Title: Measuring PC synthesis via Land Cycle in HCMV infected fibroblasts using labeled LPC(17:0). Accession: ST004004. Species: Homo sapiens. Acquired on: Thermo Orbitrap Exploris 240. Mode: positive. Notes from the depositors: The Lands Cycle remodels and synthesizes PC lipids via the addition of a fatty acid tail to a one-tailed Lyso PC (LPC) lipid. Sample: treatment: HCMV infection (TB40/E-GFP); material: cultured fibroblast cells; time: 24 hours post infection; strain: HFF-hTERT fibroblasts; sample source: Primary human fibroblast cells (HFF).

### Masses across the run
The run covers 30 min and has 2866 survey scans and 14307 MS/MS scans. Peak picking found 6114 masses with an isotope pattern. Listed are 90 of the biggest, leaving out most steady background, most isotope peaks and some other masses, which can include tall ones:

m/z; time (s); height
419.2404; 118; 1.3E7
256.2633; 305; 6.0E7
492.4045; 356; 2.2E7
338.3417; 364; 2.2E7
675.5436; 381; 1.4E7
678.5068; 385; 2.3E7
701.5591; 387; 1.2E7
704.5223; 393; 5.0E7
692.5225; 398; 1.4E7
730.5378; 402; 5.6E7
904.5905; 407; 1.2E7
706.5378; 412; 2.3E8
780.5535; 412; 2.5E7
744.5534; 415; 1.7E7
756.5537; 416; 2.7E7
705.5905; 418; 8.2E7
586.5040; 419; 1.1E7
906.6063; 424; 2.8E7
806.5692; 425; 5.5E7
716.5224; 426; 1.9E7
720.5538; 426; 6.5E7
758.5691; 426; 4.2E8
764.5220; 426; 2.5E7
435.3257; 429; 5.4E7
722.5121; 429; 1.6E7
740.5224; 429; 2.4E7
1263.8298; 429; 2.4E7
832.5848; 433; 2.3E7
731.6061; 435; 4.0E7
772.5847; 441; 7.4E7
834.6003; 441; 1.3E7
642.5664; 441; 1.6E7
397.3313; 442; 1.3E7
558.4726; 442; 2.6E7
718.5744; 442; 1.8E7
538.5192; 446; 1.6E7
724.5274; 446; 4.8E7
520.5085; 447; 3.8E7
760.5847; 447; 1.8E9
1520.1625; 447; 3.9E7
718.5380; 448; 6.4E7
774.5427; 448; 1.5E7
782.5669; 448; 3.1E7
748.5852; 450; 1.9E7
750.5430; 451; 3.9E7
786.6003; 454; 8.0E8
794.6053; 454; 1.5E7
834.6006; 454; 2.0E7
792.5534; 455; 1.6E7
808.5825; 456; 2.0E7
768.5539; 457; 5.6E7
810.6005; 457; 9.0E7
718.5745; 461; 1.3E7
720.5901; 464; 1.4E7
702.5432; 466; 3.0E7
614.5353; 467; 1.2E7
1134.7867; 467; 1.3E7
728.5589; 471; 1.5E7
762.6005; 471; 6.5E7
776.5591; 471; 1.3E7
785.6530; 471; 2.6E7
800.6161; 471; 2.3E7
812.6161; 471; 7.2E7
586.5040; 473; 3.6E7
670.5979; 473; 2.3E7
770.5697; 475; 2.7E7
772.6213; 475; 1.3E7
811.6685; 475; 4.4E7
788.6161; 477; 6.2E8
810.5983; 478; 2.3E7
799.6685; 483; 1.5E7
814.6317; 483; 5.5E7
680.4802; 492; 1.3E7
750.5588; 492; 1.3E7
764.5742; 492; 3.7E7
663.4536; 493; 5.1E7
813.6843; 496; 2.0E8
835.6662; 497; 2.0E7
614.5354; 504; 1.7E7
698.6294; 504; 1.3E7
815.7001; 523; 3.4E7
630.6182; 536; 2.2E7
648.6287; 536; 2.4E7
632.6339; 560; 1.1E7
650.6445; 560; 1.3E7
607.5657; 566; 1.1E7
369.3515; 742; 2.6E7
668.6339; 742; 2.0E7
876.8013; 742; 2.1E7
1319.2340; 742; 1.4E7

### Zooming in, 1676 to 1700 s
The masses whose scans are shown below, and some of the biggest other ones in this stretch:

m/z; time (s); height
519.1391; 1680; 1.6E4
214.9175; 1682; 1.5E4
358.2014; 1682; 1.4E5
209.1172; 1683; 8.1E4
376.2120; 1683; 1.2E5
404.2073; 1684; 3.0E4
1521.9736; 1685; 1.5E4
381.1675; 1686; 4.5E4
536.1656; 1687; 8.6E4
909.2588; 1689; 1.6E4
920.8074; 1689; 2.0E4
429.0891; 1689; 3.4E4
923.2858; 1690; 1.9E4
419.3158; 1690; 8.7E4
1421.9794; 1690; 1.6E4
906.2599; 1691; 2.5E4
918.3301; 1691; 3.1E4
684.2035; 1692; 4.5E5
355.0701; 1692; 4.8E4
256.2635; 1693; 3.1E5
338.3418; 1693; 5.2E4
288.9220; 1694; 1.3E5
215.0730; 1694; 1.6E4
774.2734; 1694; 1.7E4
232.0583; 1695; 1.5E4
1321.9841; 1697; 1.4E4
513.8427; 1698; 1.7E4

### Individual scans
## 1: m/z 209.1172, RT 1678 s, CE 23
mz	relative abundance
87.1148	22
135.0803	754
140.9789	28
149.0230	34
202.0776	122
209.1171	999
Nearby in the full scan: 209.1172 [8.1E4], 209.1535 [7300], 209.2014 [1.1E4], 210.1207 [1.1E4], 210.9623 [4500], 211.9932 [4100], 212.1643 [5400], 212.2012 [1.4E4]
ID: C12H17O3+; most likely C12H16O3 as [M+H]+. No structure assigned.
Assigned peaks:
  209.1171 = C12H17O3+ precursor
  135.0803 = C9H11O+

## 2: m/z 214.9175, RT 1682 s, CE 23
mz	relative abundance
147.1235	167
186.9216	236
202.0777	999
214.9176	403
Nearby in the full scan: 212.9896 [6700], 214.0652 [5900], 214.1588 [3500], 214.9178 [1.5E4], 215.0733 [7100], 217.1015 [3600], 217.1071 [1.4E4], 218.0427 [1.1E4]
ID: Likely inorganic or metal-containing ion. A better scan would help confirm this.

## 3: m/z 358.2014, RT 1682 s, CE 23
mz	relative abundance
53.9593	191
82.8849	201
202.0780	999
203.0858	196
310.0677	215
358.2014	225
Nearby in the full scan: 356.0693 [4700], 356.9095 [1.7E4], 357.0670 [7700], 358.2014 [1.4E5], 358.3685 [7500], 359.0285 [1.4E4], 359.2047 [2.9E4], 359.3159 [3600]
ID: Ion formula probably C21H28NO4+. A better scan would help confirm this. Much of the strong signal is not assigned to this ion.

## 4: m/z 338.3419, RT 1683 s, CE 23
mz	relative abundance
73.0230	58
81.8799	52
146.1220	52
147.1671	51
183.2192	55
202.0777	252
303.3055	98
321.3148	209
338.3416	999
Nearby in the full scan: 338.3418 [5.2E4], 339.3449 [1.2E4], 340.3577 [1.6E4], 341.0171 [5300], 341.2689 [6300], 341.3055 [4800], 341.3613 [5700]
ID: Ion formula probably C22H44NO+. A better scan would help confirm this.

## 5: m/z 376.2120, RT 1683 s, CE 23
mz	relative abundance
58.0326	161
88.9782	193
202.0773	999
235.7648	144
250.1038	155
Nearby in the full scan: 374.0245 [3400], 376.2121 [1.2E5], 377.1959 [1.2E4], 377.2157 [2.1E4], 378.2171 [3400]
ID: Ion formula probably C21H30NO5+.

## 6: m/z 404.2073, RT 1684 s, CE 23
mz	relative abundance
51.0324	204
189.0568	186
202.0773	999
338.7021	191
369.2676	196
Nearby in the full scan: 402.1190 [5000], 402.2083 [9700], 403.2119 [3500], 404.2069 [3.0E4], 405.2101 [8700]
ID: Ranked ion formulas (unconfirmed): C22H30NO6+, score 0.23.

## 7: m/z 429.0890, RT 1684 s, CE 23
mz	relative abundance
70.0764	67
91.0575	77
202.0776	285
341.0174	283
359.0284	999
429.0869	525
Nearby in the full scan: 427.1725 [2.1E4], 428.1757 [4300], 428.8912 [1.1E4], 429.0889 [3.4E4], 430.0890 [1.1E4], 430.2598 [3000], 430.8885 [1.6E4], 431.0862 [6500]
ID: Likely siloxane background ion.

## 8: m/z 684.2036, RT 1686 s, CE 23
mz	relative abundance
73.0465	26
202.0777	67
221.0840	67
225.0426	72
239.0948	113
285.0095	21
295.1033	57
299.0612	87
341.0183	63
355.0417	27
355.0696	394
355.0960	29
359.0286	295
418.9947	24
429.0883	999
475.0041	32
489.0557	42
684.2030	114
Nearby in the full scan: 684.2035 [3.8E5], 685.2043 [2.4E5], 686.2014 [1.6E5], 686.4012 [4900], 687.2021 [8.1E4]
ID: Likely siloxane background ion.

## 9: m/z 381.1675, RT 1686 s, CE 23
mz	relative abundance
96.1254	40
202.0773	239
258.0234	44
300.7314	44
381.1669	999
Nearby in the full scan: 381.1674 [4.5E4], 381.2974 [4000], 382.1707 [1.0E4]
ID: Ion formula probably C21H26NaO5+. Another ion of the same compound would help confirm this.

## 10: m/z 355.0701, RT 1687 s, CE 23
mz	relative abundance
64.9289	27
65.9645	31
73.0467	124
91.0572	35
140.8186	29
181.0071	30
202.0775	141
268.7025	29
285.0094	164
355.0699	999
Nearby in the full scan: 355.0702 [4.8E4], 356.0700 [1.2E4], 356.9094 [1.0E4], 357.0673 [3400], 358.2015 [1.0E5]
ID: Likely siloxane background ion.

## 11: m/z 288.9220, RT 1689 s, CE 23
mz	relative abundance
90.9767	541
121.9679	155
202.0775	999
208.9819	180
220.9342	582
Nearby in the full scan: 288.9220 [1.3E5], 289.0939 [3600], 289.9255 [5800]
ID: Likely inorganic or metal-containing ion.

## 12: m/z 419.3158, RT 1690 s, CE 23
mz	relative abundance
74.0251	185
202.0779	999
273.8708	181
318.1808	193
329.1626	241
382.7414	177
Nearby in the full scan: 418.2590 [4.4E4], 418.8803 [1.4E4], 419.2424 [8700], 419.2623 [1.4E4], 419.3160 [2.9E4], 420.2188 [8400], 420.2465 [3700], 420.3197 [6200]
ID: Ion formula probably C26H43O4+. The spectrum may be mixed.

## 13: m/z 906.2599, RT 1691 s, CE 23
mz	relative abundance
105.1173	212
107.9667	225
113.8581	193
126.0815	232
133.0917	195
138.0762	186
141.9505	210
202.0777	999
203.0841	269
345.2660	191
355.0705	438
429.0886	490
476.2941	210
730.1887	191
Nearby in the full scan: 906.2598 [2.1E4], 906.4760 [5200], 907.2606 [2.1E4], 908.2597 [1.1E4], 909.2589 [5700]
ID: Likely siloxane background ion. A better scan would help confirm this.

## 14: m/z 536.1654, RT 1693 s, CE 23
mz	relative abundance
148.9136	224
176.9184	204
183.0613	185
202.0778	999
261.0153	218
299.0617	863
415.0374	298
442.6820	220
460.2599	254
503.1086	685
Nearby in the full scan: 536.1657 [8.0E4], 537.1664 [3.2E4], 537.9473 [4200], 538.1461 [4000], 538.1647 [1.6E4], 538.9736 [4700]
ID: Likely siloxane background ion.

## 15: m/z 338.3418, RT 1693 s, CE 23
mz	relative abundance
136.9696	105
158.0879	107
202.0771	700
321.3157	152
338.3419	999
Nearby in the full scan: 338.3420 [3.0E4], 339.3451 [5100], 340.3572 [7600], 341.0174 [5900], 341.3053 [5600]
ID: Ion formula probably C22H44NO+.

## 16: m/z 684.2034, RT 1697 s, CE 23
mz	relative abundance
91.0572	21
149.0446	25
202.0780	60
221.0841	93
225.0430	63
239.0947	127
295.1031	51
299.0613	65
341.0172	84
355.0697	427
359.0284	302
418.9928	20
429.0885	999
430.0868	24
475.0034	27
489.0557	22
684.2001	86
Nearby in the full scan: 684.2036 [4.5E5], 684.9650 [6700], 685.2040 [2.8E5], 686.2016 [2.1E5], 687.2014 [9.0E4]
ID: Likely siloxane background ion.

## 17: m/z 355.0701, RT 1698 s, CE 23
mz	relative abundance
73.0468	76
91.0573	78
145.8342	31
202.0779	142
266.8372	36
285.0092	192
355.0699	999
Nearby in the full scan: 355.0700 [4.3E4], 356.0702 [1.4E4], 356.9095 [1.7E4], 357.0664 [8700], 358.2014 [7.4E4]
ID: Likely siloxane background ion.

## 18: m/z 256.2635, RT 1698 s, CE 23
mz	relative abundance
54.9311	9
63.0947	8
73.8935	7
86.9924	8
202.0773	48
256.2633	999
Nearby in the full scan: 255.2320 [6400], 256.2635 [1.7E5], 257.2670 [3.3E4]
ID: Ion formula probably C16H34NO+.

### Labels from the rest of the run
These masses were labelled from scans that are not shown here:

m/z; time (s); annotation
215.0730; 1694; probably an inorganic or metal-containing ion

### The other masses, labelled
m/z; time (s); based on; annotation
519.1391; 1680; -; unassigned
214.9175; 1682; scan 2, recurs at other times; probably an inorganic or metal-containing ion (perhaps background, or a peak's tail)
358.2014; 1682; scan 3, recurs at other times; tentatively C21H28NO4+ (the spectrum may be mixed) (perhaps background, or a peak's tail)
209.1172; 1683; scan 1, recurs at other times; probably C12H16O3 [M+H]+ (perhaps background, or a peak's tail)
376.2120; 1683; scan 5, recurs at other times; tentatively C21H30NO5+ (perhaps background, or a peak's tail)
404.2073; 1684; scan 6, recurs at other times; unassigned (perhaps background, or a peak's tail)
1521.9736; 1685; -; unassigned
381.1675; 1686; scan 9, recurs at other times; tentatively C21H26NaO5+ (perhaps background, or a peak's tail)
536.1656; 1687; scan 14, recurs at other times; probably a siloxane background ion (perhaps background, or a peak's tail)
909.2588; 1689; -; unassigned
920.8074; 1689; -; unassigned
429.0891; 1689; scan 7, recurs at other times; probably a siloxane background ion (perhaps background, or a peak's tail)
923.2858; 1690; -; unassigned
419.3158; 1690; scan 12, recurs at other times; tentatively C26H43O4+ (the spectrum may be mixed) (perhaps background, or a peak's tail)
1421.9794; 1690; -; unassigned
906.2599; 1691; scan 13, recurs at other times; probably a siloxane background ion (perhaps background, or a peak's tail)
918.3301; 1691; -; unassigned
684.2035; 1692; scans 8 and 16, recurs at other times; probably a siloxane background ion (perhaps background, or a peak's tail)
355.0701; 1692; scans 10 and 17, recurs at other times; probably a siloxane background ion (perhaps background, or a peak's tail)
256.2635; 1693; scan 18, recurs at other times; tentatively C16H34NO+ (perhaps background, or a peak's tail)
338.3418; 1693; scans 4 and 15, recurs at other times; tentatively C22H44NO+ (perhaps background, or a peak's tail)
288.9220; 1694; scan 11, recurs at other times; probably an inorganic or metal-containing ion (perhaps background, or a peak's tail)
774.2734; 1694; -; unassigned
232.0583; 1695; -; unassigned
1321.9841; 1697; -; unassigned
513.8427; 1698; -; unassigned